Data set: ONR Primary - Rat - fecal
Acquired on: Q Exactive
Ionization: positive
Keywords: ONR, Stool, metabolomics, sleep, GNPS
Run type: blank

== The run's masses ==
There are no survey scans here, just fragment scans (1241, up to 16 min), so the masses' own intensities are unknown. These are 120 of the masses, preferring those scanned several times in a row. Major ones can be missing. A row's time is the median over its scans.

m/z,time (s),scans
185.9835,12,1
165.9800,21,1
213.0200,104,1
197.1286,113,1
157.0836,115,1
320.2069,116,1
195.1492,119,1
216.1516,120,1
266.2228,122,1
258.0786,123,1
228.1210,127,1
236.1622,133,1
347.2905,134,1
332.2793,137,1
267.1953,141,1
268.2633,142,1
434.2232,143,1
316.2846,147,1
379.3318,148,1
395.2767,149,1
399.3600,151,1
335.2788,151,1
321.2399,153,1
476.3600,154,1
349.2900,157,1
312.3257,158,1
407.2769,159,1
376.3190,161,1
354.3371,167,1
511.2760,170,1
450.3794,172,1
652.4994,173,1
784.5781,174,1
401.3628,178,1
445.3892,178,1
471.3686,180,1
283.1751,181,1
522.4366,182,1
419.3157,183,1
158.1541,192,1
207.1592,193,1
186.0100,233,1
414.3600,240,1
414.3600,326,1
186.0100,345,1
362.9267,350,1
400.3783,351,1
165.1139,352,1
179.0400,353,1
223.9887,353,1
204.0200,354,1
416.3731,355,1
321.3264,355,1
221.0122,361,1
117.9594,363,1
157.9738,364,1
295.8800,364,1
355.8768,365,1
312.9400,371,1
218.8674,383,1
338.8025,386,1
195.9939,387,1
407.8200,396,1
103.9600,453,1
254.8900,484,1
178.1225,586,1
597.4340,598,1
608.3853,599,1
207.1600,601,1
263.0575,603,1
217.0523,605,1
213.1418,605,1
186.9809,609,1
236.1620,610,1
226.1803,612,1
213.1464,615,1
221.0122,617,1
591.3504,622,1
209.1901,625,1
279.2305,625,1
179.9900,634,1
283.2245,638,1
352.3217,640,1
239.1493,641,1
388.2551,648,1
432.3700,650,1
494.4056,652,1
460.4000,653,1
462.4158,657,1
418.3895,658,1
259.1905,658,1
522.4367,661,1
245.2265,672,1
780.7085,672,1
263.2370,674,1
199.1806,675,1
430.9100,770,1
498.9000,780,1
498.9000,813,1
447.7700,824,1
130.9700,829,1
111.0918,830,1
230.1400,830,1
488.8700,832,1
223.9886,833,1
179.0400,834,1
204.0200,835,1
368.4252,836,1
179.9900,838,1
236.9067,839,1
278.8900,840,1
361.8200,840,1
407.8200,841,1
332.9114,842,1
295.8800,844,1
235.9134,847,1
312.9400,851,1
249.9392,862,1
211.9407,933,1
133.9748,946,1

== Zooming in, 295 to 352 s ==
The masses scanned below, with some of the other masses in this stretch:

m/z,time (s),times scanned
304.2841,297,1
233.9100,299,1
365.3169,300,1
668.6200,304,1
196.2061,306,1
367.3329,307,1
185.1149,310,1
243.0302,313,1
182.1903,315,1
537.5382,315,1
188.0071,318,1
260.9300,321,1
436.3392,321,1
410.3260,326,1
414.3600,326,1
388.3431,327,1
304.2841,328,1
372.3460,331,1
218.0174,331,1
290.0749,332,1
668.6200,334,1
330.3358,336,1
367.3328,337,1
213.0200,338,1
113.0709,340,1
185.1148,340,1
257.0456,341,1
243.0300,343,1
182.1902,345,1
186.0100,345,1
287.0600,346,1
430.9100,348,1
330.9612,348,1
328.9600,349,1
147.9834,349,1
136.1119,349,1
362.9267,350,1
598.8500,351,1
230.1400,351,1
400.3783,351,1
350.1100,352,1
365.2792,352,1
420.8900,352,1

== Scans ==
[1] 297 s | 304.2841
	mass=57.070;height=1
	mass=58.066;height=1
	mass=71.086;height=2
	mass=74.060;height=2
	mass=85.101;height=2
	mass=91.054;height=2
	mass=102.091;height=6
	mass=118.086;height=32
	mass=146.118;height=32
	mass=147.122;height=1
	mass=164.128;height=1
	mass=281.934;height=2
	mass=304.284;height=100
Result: C17H38NO3+; most likely C17H37NO3 as [M+H]+. No structure assigned. (p = 0.92).
Peak assignments: 57.070 C4H9+ | 71.086 C5H11+ | 74.060 C3H8NO+ | 85.101 C6H13+ | 91.054 C7H7+ | 102.091 C5H12NO+ | 118.086 C5H12NO2+ | 146.118 C7H16NO2+ | 164.128 C7H18NO3+ | 304.284 C17H38NO3+ (precursor)
Candidates for C17H37NO3 [M+H]+, with the chance of each: 2-[3-decoxypropyl(2-hydroxyethyl)amino]ethanol, CCCCCCCCCCOCCCN(CCO)CCO (0.19) | 2-[2-hydroxyethyl-[3-(8-methylnonoxy)propyl]amino]ethanol, CC(C)CCCCCCCOCCCN(CCO)CCO (0.09) | something else (0.72)

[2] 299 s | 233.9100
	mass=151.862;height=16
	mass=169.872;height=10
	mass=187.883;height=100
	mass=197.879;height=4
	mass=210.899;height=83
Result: Likely inorganic or metal-containing ion. (p = 0.80)

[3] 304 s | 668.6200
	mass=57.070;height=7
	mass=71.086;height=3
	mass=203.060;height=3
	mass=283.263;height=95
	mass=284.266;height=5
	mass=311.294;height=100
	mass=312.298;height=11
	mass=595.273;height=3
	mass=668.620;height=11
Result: Tentative composition C41H82NO5+.
Peak assignments: 57.070 C4H9+ | 283.263 C18H35O2+ | 311.294 C20H39O2+ | 668.620 C41H82NO5+ (precursor)

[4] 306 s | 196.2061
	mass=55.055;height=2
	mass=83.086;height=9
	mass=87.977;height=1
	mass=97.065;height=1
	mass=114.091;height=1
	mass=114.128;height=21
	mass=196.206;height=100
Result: [M+H]+ of C13H25N; probably N,N-Dicyclohexylmethylamine, CN(C1CCCCC1)C1CCCCC1 or a near isomer. (p = 0.79). Likely class: Organonitrogen compounds.
Peak assignments: 55.055 C4H7+ | 83.086 C6H11+ | 114.128 C7H16N+ loss of C6H10 | 196.206 C13H26N+ (precursor)
Candidates for C13H25N [M+H]+, with the chance of each: N,N-Dicyclohexylmethylamine, CN(C1CCCCC1)C1CCCCC1 (0.30) | N-hept-6-enylcyclohexanamine, C=CCCCCCNC1CCCCC1 (0.07) | something else (0.63)

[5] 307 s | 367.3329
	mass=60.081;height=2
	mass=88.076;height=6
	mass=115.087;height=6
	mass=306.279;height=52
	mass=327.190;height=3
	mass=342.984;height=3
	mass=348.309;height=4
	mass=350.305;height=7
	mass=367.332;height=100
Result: [M+H]+ of C22H42N2O2; a weak lead is N-[2-(2-hydroxyethylamino)ethyl]octadeca-9,12-dienamide, CCCCCC=CCC=CCCCCCCCC(=O)NCCNCCO or something close to it. (p = 0.52). Likely class: Carboximidic acids and derivatives.
Peak assignments: 60.081 C3H10N+ | 88.076 C4H10NO+ | 115.087 C5H11N2O+ | 306.279 C20H36NO+ loss of C2H7NO | 350.305 C22H40NO2+ loss of NH3 | 367.332 C22H43N2O2+ (precursor)
Candidates for C22H42N2O2 [M+H]+, with the chance of each: N-[2-(2-hydroxyethylamino)ethyl]octadeca-9,12-dienamide, CCCCCC=CCC=CCCCCCCCC(=O)NCCNCCO (0.30) | something else (0.70)

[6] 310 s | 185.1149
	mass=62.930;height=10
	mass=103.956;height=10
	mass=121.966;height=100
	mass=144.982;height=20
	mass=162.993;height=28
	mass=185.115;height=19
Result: Likely inorganic or metal-containing ion. (p = 0.80)

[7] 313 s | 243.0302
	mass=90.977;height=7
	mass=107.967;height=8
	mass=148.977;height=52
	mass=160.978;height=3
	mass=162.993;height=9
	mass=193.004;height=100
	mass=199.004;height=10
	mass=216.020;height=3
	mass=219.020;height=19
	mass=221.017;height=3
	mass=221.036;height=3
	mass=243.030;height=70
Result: Likely metal adduct ion. (p = 0.58)

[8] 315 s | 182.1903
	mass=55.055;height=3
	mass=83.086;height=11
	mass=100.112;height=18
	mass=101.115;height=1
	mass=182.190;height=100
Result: Ion formula C12H24N+; adduct and structure open. (p = 1.00). Likely class: Organonitrogen compounds.
Peak assignments: 55.055 C4H7+ | 83.086 C6H11+ loss of C6H13N | 100.112 C6H14N+ loss of C6H10 | 182.190 C12H24N+ (precursor)

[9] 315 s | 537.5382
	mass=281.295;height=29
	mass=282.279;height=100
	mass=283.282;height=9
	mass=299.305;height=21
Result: [M+H]+ of C34H68N2O2; a weak lead is N-[2-(hexadecanoylamino)ethyl]hexadecanamide, CCCCCCCCCCCCCCCC(=O)NCCNC(=O)CCCCCCCCCCCCCCC or something close to it. (p = 0.51). Likely class: Fatty Acyls.
Peak assignments: 281.295 C18H37N2+ | 282.279 C18H36NO+ | 299.305 C18H39N2O+
Candidates for C34H68N2O2 [M+H]+, with the chance of each: N-[2-(hexadecanoylamino)ethyl]hexadecanamide, CCCCCCCCCCCCCCCC(=O)NCCNC(=O)CCCCCCCCCCCCCCC (0.40) | something else (0.60)

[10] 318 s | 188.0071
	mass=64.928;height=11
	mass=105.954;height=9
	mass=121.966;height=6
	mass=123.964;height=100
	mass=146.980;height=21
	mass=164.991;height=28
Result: Likely inorganic or metal-containing ion. (p = 0.80)

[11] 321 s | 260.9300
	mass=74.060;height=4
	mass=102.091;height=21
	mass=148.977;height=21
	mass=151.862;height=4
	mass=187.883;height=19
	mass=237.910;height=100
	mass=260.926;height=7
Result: Likely inorganic or metal-containing ion. (p = 0.80)

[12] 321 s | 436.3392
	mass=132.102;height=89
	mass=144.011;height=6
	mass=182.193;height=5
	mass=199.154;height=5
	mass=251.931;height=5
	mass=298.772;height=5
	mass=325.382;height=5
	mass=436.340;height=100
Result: A weak lead: FA 18:1 ester of triethanolamine, C24H47NO4, [M+Na]+. Another ion of the same compound would help confirm this. (p = 0.63).
Peak assignments: 132.102 C6H14NO2+ | 436.340 C24H47NNaO4+ (precursor)

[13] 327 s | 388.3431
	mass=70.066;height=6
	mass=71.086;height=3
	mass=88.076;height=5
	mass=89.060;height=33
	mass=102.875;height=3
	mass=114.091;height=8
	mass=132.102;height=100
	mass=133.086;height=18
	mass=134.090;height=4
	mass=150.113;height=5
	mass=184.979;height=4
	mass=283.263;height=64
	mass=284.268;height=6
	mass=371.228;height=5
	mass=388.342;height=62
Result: [M+H]+ of C22H45NO4; a weak lead is 2-[bis(2-hydroxyethyl)amino]ethyl hexadecanoate, CCCCCCCCCCCCCCCC(=O)OCCN(CCO)CCO or something close to it. (p = 0.52).
Peak assignments: 70.066 C4H8N+ | 88.076 C4H10NO+ | 114.091 C6H12NO+ | 132.102 C6H14NO2+ | 150.113 C6H16NO3+ | 283.263 C18H35O2+ | 388.342 C22H46NO4+ (precursor)
Candidates for C22H45NO4 [M+H]+, with the chance of each: 2-[bis(2-hydroxyethyl)amino]ethyl hexadecanoate, CCCCCCCCCCCCCCCC(=O)OCCN(CCO)CCO (0.40) | something else (0.60)

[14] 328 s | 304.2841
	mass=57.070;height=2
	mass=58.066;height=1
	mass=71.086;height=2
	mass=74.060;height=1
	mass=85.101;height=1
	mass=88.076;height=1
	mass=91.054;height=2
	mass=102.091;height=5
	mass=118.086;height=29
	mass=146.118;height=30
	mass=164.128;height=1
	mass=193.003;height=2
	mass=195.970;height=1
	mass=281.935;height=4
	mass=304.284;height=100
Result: Ion formula C17H38NO3+; adduct and structure open. (p = 0.97).
Peak assignments: 57.070 C4H9+ | 71.086 C5H11+ | 74.060 C3H8NO+ | 85.101 C6H13+ | 91.054 C7H7+ | 102.091 C5H12NO+ | 118.086 C5H12NO2+ | 146.118 C7H16NO2+ | 304.284 C17H38NO3+ (precursor)

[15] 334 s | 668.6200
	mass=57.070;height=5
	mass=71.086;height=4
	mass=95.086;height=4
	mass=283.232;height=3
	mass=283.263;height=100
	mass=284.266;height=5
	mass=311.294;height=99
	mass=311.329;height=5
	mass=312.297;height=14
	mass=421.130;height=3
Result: Tentative composition C41H82NO5+.
Peak assignments: 57.070 C4H9+ | 283.263 C18H35O2+ | 311.294 C20H39O2+

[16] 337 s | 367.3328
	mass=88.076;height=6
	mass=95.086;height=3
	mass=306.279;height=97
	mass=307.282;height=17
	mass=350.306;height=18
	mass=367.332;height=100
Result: [M+H]+ of C22H42N2O2; a weak lead is N-[2-(2-hydroxyethylamino)ethyl]octadeca-9,12-dienamide, CCCCCC=CCC=CCCCCCCCC(=O)NCCNCCO or something close to it. (p = 0.52).
Peak assignments: 88.076 C4H10NO+ | 306.279 C20H36NO+ loss of C2H7NO | 350.306 C22H40NO2+ loss of NH3 | 367.332 C22H43N2O2+ (precursor)
Candidates for C22H42N2O2 [M+H]+, with the chance of each: N-[2-(2-hydroxyethylamino)ethyl]octadeca-9,12-dienamide, CCCCCC=CCC=CCCCCCCCC(=O)NCCNCCO (0.32) | something else (0.68)

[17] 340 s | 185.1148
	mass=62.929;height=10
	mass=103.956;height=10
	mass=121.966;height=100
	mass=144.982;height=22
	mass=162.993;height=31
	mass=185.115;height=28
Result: Likely inorganic or metal-containing ion. (p = 0.80)

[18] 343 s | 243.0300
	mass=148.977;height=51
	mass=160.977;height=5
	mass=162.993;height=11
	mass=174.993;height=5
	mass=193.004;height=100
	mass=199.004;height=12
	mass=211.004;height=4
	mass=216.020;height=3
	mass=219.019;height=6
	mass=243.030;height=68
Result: Likely metal adduct ion. (p = 0.58)

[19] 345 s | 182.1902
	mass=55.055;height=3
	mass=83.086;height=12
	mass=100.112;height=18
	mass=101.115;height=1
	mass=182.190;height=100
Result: Ion formula C12H24N+; adduct and structure open. (p = 1.00). Likely class: Organonitrogen compounds.
Peak assignments: 55.055 C4H7+ | 83.086 C6H11+ loss of C6H13N | 100.112 C6H14N+ loss of C6H10 | 182.190 C12H24N+ (precursor)

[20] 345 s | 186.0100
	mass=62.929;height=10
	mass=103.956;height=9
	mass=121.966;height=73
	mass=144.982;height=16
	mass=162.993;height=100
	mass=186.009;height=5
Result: Likely inorganic or metal-containing ion. (p = 0.80)

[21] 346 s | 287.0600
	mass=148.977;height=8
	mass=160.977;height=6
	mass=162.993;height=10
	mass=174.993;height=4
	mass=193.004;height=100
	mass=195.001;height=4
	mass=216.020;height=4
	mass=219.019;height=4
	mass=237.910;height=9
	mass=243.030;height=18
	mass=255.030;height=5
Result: Probably not a sample metabolite as such: iron adduct ion, FeC14H17NO2+. (p = 0.58)

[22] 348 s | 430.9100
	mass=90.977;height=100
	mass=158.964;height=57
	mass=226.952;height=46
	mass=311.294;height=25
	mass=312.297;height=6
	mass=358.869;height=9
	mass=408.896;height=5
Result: Likely salt cluster ion. (p = 0.80)

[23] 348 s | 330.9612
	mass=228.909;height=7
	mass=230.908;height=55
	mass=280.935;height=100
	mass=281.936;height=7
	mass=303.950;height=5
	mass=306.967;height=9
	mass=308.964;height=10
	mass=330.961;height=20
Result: Likely inorganic or metal-containing ion. (p = 0.65)

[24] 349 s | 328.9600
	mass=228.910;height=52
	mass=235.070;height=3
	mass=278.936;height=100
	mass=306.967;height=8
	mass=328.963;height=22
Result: Likely inorganic or metal-containing ion. (p = 0.80)

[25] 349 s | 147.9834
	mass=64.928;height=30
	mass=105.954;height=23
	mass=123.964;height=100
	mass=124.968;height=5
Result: Likely inorganic or metal-containing ion. (p = 0.80)

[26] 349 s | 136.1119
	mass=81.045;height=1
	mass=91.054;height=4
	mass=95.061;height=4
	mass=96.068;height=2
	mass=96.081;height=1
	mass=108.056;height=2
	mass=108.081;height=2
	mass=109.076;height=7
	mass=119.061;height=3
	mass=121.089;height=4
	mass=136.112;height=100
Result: Ion formula C9H14N+; adduct and structure open.

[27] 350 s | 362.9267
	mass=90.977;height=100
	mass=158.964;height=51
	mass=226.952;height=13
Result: Likely salt cluster ion. (p = 0.94)

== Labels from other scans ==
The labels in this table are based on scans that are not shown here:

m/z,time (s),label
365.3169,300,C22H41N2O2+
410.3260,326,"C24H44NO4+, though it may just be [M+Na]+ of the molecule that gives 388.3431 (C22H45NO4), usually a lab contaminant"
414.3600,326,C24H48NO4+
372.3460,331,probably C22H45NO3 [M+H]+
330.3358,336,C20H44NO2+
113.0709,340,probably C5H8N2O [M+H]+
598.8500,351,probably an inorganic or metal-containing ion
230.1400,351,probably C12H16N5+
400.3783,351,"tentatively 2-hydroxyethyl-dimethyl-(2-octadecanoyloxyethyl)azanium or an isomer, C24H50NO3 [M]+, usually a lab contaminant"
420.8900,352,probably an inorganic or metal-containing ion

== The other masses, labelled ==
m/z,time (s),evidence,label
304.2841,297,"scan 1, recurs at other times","probably C17H37NO3 [M+H]+ (perhaps background, or a peak's tail)"
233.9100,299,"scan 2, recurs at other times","probably an inorganic or metal-containing ion (perhaps background, or a peak's tail)"
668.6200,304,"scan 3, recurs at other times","tentatively C41H82NO5+ (perhaps background, or a peak's tail)"
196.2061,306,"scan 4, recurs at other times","likely N,N-Dicyclohexylmethylamine or an isomer, C13H25N [M+H]+, usually a lab contaminant (perhaps background, or a peak's tail)"
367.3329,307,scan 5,"tentatively N-[2-(2-hydroxyethylamino)ethyl]octadeca-9,12-dienamide or an isomer, C22H42N2O2 [M+H]+"
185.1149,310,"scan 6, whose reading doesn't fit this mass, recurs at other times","not assigned (perhaps background, or a peak's tail)"
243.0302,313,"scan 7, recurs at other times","probably a metal adduct ion (perhaps background, or a peak's tail)"
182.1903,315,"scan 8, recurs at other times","C12H24N+ (perhaps background, or a peak's tail)"
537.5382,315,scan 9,"tentatively N-[2-(hexadecanoylamino)ethyl]hexadecanamide or an isomer, C34H68N2O2 [M+H]+, usually a lab contaminant"
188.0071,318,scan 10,probably an inorganic or metal-containing ion
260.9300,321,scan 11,probably an inorganic or metal-containing ion
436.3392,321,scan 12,"tentatively FA 18:1 ester of triethanolamine, C24H47NO4 [M+Na]+, usually a lab contaminant"
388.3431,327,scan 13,"tentatively 2-[bis(2-hydroxyethyl)amino]ethyl hexadecanoate or an isomer, C22H45NO4 [M+H]+, usually a lab contaminant"
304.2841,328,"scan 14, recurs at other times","C17H38NO3+ (perhaps background, or a peak's tail)"
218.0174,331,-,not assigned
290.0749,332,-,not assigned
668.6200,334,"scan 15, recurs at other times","tentatively C41H82NO5+ (perhaps background, or a peak's tail)"
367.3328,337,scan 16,"tentatively N-[2-(2-hydroxyethylamino)ethyl]octadeca-9,12-dienamide or an isomer, C22H42N2O2 [M+H]+"
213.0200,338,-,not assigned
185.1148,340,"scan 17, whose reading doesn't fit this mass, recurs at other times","not assigned (perhaps background, or a peak's tail)"
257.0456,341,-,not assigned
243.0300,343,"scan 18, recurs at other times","probably a metal adduct ion (perhaps background, or a peak's tail)"
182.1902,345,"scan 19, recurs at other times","C12H24N+ (perhaps background, or a peak's tail)"
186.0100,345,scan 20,probably an inorganic or metal-containing ion
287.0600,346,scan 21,probably an iron adduct ion
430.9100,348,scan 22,probably a salt cluster ion
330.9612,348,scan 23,probably an inorganic or metal-containing ion
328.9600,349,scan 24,probably an inorganic or metal-containing ion
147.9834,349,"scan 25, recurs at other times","probably an inorganic or metal-containing ion (perhaps background, or a peak's tail)"
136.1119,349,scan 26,probably C9H14N+
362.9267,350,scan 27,probably a salt cluster ion
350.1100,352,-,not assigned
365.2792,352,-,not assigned